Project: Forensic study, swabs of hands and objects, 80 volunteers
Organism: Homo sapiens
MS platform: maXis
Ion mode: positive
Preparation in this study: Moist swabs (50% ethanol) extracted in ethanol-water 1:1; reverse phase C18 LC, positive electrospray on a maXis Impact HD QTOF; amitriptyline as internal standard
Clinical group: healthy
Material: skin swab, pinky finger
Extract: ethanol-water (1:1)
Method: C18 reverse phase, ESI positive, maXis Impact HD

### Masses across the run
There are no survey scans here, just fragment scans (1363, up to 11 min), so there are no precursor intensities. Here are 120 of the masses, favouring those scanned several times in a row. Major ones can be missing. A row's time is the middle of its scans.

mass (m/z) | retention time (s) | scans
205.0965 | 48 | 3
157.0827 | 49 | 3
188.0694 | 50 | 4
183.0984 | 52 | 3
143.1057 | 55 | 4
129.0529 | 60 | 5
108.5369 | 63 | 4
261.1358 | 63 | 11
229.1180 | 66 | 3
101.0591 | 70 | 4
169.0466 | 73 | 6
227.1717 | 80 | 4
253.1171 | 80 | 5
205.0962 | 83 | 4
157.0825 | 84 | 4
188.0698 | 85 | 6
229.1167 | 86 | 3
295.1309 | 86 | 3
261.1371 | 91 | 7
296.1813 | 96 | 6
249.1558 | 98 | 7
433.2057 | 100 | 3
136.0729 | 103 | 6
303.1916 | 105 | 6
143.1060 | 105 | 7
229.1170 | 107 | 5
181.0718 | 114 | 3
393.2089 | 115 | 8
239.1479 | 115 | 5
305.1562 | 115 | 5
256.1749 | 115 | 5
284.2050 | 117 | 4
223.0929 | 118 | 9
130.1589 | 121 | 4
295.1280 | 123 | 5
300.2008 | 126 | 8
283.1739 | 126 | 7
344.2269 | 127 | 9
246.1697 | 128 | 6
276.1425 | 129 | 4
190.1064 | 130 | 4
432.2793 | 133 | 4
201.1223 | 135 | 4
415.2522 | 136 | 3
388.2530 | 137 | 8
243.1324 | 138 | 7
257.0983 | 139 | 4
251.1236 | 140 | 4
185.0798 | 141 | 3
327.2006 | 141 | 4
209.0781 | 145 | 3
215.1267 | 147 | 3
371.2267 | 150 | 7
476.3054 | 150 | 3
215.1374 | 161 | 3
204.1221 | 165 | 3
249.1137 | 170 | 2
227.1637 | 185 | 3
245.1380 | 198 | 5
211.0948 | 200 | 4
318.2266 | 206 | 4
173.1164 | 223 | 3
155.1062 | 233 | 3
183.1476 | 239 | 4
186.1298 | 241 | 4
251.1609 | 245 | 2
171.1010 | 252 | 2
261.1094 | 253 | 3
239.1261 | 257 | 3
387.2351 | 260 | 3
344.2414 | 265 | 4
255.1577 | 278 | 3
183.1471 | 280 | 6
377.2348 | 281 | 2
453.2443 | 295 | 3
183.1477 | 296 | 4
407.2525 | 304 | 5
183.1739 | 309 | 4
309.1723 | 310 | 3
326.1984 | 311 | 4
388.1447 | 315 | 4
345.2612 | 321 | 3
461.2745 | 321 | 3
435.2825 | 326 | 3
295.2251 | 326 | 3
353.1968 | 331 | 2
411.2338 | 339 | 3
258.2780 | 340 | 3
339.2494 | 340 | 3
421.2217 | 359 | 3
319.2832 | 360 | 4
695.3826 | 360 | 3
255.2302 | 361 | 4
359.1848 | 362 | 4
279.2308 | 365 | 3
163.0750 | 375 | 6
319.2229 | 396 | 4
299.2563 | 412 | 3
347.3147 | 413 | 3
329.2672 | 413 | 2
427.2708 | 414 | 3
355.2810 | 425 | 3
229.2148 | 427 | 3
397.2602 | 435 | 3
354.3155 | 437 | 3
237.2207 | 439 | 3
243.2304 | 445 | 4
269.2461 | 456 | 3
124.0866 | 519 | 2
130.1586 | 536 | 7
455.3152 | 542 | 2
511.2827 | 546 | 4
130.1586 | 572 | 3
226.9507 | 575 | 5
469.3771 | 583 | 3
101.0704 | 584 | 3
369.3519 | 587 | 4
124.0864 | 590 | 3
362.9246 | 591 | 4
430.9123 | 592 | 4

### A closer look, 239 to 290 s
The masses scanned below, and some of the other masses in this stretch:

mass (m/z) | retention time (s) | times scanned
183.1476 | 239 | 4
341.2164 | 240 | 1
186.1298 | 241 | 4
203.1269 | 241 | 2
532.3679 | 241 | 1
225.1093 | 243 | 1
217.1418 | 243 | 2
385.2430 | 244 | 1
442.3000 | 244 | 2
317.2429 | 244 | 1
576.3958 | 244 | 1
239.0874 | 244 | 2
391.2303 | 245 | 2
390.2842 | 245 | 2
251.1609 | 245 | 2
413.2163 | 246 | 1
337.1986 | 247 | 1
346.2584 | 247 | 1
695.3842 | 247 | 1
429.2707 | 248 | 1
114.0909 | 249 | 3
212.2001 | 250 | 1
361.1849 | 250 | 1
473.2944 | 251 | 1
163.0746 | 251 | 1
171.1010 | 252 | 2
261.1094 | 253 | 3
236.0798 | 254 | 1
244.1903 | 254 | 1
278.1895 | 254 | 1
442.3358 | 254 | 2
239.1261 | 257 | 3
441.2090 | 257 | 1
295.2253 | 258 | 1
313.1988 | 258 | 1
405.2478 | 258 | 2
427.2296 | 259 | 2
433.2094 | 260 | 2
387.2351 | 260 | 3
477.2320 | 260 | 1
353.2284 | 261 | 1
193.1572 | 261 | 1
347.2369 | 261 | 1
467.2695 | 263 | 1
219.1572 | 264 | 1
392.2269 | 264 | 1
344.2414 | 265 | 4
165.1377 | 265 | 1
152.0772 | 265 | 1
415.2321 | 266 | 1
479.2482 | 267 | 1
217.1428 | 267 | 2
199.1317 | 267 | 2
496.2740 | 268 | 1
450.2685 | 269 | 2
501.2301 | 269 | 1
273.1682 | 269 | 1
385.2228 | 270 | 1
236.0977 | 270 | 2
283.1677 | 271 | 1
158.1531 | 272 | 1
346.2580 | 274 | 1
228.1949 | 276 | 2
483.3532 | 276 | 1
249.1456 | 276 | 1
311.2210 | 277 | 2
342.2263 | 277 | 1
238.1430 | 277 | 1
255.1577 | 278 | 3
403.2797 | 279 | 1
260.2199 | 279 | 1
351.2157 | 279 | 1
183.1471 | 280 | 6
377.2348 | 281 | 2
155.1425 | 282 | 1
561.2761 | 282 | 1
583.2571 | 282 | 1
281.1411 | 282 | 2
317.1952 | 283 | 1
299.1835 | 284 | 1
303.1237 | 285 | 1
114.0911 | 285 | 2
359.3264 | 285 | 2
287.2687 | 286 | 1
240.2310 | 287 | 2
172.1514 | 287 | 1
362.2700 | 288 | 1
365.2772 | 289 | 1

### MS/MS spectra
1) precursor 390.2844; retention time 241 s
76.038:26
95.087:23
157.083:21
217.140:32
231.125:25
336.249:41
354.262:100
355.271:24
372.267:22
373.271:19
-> Tentative composition C20H40NO6+.

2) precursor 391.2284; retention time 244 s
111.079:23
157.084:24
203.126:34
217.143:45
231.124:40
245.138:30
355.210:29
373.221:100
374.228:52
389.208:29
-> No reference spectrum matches. No confident formula.

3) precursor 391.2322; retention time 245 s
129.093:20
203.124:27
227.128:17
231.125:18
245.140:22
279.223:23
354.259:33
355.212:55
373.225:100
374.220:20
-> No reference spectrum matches. No confident formula. Precursor loses 2 H2O to 355.212.

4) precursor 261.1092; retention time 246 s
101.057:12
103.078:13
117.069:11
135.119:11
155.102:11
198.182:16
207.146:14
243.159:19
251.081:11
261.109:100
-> Tentative composition C13H18NaO4+. This ion alone may not settle the call. Much of the strong signal is not assigned to this ion.

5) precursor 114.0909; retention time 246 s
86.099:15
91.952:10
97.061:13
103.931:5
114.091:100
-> The ion is C6H12NO+.

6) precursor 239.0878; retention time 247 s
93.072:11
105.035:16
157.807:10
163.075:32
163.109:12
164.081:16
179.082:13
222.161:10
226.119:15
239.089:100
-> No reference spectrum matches. No confident formula.

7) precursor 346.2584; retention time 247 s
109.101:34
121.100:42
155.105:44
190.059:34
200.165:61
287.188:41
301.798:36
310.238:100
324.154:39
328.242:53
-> Tentative composition C18H36NO5+. This scan alone may not settle the call. Much of the strong signal is not assigned to this ion.

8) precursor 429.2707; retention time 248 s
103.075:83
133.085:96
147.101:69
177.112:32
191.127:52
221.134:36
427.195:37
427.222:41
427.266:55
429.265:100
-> Tentative composition C19H41O10+. This scan alone may not settle the call.

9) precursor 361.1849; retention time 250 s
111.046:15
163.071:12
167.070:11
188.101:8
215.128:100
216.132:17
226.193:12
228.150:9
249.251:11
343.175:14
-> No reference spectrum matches. Ranked ion formulas (unconfirmed): C18H25N4O4+, score 0.11. Precursor loses H2O to 343.175, C6H10O4 to 215.128.

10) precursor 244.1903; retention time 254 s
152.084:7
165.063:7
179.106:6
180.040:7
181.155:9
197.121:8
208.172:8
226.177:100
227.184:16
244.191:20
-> The ion is C13H26NO3+.

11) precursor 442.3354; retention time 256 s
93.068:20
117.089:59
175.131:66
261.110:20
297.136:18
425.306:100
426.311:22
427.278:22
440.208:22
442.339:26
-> Tentative composition C21H48NO8+.

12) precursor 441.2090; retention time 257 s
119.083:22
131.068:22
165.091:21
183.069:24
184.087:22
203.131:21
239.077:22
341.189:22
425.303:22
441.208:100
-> Tentative composition C20H34NaO9+. This ion alone may not settle the call.

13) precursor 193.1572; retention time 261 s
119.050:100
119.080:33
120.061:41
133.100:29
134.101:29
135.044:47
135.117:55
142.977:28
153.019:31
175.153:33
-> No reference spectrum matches. No confident formula. Small ions: 135.117 C10H15+, 133.100 C10H13+.

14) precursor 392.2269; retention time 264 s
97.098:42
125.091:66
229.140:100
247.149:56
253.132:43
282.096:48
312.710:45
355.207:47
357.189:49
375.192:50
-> Tentative composition C18H34NO8+. This ion alone may not settle the call. Much of the strong signal is not assigned to this ion.

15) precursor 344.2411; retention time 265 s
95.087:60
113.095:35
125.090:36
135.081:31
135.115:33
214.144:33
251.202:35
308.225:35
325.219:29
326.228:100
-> Tentative composition C18H34NO5+. This scan alone may not settle the call.

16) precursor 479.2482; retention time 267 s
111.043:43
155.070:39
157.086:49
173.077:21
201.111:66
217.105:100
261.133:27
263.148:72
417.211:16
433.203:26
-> C22H39O11+; most likely C22H38O11 as [M+H]+. No structure assigned.
Candidates for C22H38O11 [M+H]+, with the chance of each: CCOC(=O)CCCCC(=O)OCCOCCOCCOC(=O)CCCCC(=O)OCCO (in silico): 0.07; CCOC(=O)CCCCC(=O)OCCOCCOC(=O)CCCCC(=O)OCCOCCO (in silico): 0.03; other: 0.90
Peak assignments: m/z 111.043 C6H7O2+; m/z 155.070 C8H11O3+; m/z 157.086 C8H13O3+; m/z 201.111 C10H17O4+; m/z 217.105 C10H17O5+; m/z 261.133 C12H21O6+; m/z 263.148 C12H23O6+; m/z 417.211 C20H33O9+ loss of C2H6O2; m/z 433.203 C20H33O10+ loss of C2H6O

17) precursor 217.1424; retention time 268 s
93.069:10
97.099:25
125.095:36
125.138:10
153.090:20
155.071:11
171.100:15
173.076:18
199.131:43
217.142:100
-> C11H21O4+; most likely C11H20O4 as [M+H]+. No structure assigned.

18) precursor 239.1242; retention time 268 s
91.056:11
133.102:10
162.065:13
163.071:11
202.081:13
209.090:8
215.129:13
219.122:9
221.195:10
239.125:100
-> The ion is C11H20NaO4+. This ion alone may not settle the call.

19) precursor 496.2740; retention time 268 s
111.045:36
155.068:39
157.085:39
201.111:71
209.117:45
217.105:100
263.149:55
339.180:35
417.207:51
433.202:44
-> Appears at about the same time as scan 16, and the two masses fit one molecule, C22H38O11, as [M+H]+ there and [M+NH4]+ here. So this ion is probably C22H42NO11+.

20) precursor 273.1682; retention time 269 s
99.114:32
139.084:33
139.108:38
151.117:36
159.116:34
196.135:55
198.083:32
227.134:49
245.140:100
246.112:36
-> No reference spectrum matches. No confident formula.

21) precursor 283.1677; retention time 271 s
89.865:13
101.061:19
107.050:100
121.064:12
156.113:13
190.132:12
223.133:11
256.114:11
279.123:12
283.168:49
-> Tentative composition C19H23O2+.

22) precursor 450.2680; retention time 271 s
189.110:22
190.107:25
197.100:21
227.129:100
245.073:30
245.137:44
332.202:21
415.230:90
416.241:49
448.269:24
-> The ion is C21H40NO9+. This scan alone may not settle the call.

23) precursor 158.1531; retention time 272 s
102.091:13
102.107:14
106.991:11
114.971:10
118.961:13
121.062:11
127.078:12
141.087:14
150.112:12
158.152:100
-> Tentative composition C9H20NO+. This scan alone may not settle the call.

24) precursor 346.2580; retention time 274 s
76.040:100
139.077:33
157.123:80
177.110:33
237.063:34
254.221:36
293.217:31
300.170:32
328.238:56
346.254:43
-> Tentative composition C18H36NO5+. Much of the strong signal is not assigned to this ion.

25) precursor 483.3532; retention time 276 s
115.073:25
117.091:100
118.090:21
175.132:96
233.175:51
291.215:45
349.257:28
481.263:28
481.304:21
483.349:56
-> [M+H]+ of C24H50O9; best candidate, uncertain: PPG (8), CC(O)COC(C)COC(C)COC(C)COC(C)COC(C)COC(C)COC(C)CO.

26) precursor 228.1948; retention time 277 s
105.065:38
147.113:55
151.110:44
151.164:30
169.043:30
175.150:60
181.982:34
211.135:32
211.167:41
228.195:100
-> Tentative composition C13H26NO2+. Much of the strong signal is not assigned to this ion.

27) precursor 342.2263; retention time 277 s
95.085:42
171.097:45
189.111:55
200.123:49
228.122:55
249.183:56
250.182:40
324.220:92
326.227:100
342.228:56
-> Tentative composition C18H32NO5+. Much of the strong signal is not assigned to this ion.

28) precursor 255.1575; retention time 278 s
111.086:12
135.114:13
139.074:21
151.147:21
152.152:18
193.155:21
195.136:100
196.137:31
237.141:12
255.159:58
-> Tentative composition C14H23O4+. This scan alone may not settle the call.
Peak assignments: m/z 139.074 C8H11O2+; m/z 151.147 C11H19+; m/z 195.136 C12H19O2+ loss of C2H4O2; m/z 255.159 precursor

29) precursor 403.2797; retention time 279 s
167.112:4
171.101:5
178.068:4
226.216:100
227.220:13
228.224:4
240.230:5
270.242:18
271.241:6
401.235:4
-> Tentative composition C20H39N2O6+. This scan alone may not settle the call.
Candidates for C20H38N2O6 [M+H]+, with the chance of each: CCCCCCCCCCCC(=O)NCCN(CCOCC(=O)O)CC(=O)O: 0.24; other: 0.76
Peak assignments: m/z 171.101 C9H15O3+; m/z 226.216 C14H28NO+; m/z 240.230 C15H30NO+; m/z 270.242 C16H32NO2+

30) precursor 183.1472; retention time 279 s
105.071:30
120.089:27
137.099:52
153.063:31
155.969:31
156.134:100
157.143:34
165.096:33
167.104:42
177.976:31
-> Tentative composition C10H19N2O+. This spectrum alone may not be enough to confirm it. Much of the strong signal is not assigned to this ion.

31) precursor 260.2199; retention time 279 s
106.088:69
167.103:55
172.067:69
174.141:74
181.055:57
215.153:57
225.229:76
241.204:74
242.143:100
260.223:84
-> Tentative composition C14H30NO3+. This scan alone may not settle the call. Much of the strong signal is not assigned to this ion.

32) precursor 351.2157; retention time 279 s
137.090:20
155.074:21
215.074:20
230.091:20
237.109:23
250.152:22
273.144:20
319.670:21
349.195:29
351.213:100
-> Tentative composition C20H31O5+. Much of the strong signal is not assigned to this ion.

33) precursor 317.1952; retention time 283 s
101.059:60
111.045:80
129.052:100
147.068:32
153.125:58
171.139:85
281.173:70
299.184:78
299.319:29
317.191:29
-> Tentative composition C16H29O6+. Much of the strong signal is not assigned to this ion.

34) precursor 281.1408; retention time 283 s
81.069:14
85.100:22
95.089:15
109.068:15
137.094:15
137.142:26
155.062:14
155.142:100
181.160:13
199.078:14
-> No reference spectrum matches. No confident formula. Small ions: 85.100 C6H13+.

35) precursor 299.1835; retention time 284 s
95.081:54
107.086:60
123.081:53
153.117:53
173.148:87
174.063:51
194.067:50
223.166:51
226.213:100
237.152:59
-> Tentative composition C16H27O5+. Much of the strong signal is not assigned to this ion.

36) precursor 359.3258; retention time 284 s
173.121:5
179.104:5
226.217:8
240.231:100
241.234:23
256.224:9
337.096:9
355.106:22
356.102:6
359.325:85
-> [M]+ of C20H43N2O3; a weak lead is CCCCCCCCCCCC(=O)NCCC[N+](C)(C)CC(O)CO or something close to it. Likely class: Fatty Acyls. This scan alone may not settle the call.
Peak assignments: m/z 226.217 C14H28NO+; m/z 240.231 C15H30NO+; m/z 359.325 precursor

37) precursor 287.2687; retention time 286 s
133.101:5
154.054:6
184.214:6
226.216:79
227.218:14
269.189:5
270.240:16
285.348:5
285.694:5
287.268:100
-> C16H35N2O2+; most likely C16H34N2O2 as [M+H]+. No structure assigned.
Peak assignments: m/z 133.101 C10H13+; m/z 226.216 C14H28NO+ loss of C2H7NO; m/z 287.268 precursor

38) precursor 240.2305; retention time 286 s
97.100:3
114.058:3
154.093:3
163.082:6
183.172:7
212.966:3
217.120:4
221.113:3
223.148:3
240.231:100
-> Tentative composition C15H30NO+. This scan alone may not settle the call.

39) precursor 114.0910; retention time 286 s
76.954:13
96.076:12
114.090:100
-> The ion is C6H12NO+. This scan alone may not settle the call.

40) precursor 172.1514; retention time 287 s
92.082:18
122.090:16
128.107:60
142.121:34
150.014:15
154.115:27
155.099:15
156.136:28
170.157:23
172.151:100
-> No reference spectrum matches. No confident formula.

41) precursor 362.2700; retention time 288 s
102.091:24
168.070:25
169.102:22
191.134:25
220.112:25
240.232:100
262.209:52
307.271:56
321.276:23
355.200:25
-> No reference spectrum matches. No confident formula.

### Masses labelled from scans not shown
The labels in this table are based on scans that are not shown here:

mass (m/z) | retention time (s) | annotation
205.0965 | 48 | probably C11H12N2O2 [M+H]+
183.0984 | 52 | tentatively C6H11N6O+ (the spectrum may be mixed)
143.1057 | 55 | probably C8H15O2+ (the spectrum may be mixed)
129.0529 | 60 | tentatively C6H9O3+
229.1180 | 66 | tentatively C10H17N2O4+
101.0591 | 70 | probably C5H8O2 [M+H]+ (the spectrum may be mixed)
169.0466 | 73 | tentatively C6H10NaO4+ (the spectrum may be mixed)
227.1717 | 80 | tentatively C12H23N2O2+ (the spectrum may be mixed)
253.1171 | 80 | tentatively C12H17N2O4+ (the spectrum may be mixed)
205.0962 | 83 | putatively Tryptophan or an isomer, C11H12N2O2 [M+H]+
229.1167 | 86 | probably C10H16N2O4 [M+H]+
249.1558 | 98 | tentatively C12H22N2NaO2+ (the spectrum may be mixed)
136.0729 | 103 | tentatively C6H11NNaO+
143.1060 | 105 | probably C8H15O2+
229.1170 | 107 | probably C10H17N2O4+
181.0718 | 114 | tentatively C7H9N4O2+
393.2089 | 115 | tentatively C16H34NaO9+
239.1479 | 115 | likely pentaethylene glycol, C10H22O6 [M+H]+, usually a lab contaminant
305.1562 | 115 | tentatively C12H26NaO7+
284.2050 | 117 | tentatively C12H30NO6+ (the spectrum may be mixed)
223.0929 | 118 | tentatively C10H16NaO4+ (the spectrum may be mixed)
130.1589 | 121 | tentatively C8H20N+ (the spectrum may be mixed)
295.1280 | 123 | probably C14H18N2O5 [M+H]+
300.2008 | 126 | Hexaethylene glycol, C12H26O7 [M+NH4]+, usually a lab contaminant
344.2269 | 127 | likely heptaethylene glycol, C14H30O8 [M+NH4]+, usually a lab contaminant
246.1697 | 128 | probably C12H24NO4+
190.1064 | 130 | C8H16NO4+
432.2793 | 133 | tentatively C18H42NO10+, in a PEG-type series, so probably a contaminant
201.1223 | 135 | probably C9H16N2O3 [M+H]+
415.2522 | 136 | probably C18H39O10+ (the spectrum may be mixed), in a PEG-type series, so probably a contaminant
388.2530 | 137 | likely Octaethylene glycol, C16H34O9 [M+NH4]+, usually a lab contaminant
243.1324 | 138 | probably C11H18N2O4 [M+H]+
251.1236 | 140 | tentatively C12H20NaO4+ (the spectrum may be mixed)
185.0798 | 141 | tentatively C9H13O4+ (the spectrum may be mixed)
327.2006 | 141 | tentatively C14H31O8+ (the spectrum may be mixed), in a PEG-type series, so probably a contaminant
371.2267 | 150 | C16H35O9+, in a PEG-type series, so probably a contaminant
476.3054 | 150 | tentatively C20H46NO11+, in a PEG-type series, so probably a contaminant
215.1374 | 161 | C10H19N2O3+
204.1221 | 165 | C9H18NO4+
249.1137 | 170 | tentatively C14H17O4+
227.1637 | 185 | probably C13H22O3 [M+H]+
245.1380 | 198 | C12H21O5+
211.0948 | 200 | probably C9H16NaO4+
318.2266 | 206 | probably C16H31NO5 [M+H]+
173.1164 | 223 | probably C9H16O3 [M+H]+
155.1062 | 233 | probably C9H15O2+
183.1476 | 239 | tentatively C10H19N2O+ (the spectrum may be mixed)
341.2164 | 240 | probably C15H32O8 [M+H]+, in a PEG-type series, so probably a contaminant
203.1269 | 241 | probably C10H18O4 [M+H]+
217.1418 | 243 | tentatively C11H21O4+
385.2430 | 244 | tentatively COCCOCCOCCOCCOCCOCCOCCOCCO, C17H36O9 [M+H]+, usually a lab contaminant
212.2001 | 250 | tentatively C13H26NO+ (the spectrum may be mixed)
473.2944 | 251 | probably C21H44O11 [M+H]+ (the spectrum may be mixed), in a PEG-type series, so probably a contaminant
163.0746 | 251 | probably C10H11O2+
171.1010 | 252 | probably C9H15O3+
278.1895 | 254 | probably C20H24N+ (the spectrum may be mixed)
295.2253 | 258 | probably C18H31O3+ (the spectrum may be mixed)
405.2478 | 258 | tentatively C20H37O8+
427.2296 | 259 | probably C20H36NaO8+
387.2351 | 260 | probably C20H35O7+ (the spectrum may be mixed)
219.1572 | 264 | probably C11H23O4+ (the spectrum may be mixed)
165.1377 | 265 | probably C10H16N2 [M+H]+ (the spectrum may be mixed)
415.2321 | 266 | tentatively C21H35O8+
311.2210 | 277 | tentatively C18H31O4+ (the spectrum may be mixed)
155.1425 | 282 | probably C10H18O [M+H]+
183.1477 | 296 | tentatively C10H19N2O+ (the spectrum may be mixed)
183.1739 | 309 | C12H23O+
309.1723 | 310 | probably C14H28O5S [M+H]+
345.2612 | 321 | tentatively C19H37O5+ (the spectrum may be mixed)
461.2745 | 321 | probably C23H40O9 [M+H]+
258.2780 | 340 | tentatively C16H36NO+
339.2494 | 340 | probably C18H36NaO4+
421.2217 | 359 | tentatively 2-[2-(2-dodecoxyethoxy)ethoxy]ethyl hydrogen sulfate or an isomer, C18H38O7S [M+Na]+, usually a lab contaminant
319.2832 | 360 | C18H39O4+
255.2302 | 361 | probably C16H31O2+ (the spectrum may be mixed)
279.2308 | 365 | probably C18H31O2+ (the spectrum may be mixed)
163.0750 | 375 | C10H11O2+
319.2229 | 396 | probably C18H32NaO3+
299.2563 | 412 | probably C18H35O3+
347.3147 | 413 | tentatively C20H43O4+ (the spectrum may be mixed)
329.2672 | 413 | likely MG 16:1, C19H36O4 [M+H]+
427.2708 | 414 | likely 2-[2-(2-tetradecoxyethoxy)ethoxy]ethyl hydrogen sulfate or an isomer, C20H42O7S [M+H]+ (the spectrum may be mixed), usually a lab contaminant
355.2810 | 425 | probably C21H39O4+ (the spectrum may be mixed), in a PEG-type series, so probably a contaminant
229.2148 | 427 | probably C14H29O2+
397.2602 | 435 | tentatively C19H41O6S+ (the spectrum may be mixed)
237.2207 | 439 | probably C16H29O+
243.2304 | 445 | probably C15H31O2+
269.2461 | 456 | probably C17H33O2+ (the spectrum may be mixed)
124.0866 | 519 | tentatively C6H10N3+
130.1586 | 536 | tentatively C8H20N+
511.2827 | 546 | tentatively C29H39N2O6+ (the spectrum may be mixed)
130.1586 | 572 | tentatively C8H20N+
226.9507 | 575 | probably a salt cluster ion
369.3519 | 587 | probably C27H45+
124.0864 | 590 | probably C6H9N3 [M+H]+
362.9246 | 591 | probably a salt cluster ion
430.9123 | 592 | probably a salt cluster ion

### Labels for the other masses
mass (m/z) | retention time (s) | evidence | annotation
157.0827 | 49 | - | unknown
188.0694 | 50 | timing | probably [M+H-NH3]+ of the molecule that gives 205.0965 (C11H12N2O2)
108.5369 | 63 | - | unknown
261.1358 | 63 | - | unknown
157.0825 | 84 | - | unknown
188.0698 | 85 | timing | probably [M+H-NH3]+ of the molecule that gives 205.0962 (putatively Tryptophan or an isomer)
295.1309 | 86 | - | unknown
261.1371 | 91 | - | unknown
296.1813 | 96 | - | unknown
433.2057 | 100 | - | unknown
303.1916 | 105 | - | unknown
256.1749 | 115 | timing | probably [M+NH4]+ of the molecule that gives 239.1479 (likely pentaethylene glycol), usually a lab contaminant
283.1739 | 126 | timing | probably [M+H]+ of the molecule that gives 300.2008 (Hexaethylene glycol), usually a lab contaminant
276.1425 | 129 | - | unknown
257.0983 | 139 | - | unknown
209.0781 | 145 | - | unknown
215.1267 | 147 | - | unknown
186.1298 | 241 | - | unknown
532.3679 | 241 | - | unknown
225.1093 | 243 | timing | probably [M+Na]+ of the molecule that gives 203.1269 (C10H18O4)
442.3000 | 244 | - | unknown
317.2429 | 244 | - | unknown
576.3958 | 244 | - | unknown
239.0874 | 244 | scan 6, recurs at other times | unknown (perhaps background, or a peak's tail)
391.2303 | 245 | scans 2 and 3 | unknown
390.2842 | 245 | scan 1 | tentatively C20H40NO6+
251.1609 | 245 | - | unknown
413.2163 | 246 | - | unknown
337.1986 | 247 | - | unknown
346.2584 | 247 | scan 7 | tentatively C18H36NO5+ (the spectrum may be mixed)
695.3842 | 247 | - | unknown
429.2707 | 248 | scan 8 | tentatively C19H41O10+, in a PEG-type series, so probably a contaminant
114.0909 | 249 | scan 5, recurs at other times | probably C6H12NO+ (perhaps background, or a peak's tail)
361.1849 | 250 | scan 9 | unknown
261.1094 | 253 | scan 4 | tentatively C13H18NaO4+ (the spectrum may be mixed)
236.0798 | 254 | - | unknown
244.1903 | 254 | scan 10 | probably C13H26NO3+
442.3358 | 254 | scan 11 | tentatively C21H48NO8+
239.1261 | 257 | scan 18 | probably C11H20NaO4+
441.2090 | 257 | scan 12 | tentatively C20H34NaO9+
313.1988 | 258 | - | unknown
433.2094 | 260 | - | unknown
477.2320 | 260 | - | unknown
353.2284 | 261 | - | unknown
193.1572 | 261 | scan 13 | unknown
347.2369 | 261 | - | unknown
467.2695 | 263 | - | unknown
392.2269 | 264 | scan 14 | tentatively C18H34NO8+ (the spectrum may be mixed)
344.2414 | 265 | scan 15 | tentatively C18H34NO5+
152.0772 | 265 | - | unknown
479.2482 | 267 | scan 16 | probably C22H38O11 [M+H]+
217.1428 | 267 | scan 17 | probably C11H20O4 [M+H]+
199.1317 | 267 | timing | probably [M+H-H2O]+ of the molecule that gives 217.1428 (C11H20O4)
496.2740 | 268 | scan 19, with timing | probably [M+NH4]+ of the molecule that gives 479.2482 (C22H38O11)
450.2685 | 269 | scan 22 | probably C21H40NO9+
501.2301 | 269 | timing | probably [M+Na]+ of the molecule that gives 479.2482 (C22H38O11)
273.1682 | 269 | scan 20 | unknown
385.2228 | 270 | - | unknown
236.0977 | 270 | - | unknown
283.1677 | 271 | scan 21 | tentatively C19H23O2+
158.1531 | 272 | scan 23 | tentatively C9H20NO+
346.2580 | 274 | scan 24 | tentatively C18H36NO5+ (the spectrum may be mixed)
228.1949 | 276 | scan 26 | tentatively C13H26NO2+ (the spectrum may be mixed)
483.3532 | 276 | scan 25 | tentatively PPG (8), C24H50O9 [M+H]+, usually a lab contaminant
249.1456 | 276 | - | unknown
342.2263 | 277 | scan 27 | tentatively C18H32NO5+ (the spectrum may be mixed)
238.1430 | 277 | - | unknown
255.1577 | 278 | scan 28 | tentatively C14H23O4+
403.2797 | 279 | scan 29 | tentatively C20H39N2O6+
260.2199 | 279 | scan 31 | tentatively C14H30NO3+ (the spectrum may be mixed)
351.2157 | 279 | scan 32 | tentatively C20H31O5+ (the spectrum may be mixed)
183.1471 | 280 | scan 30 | tentatively C10H19N2O+ (the spectrum may be mixed)
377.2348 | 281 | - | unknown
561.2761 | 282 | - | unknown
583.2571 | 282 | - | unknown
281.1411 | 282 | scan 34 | unknown
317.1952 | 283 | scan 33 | tentatively C16H29O6+ (the spectrum may be mixed)
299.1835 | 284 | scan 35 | tentatively C16H27O5+ (the spectrum may be mixed)
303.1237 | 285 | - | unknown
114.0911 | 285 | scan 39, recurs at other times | probably C6H12NO+ (perhaps background, or a peak's tail)
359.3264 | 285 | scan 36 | tentatively CCCCCCCCCCCC(=O)NCCC[N+](C)(C)CC(O)CO or an isomer, C20H43N2O3 [M]+, usually a lab contaminant
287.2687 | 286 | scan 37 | probably C16H34N2O2 [M+H]+
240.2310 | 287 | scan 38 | tentatively C15H30NO+
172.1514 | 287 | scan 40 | unknown
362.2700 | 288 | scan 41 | unknown
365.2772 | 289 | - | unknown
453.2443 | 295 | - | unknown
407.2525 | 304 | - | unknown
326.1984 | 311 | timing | probably [M+NH4]+ of the molecule that gives 309.1723 (C14H28O5S)
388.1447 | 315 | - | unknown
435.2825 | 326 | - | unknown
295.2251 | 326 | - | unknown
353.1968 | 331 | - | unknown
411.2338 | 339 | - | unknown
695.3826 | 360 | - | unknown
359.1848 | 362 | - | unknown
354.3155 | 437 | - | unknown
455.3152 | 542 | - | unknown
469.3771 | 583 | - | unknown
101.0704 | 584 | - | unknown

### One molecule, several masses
- At 48 s, 2 masses probably come from one molecule, C11H12N2O2: 205.0965 [M+H]+ and 188.0694 [M+H-NH3]+.
- At 83 s, 2 masses probably come from one molecule, putatively Tryptophan or an isomer (C11H12N2O2): 205.0962 [M+H]+ and 188.0698 [M+H-NH3]+.
- At 115 s, 2 masses probably come from one molecule, likely pentaethylene glycol (C10H22O6), usually a lab contaminant: 239.1479 [M+H]+ and 256.1749 [M+NH4]+.
- At 126 s, 2 masses probably come from one molecule, Hexaethylene glycol (C12H26O7), usually a lab contaminant: 300.2008 [M+NH4]+ and 283.1739 [M+H]+.
- At 241 s, 2 masses probably come from one molecule, C10H18O4: 203.1269 [M+H]+ and 225.1093 [M+Na]+.
- At 267 s, 3 masses probably come from one molecule, C22H38O11: 479.2482 [M+H]+, 501.2301 [M+Na]+ and 496.2740 [M+NH4]+.
- At 267 s, 2 masses probably come from one molecule, C11H20O4: 217.1428 [M+H]+ and 199.1317 [M+H-H2O]+.
- At 310 s, 2 masses probably come from one molecule, C14H28O5S: 309.1723 [M+H]+ and 326.1984 [M+NH4]+.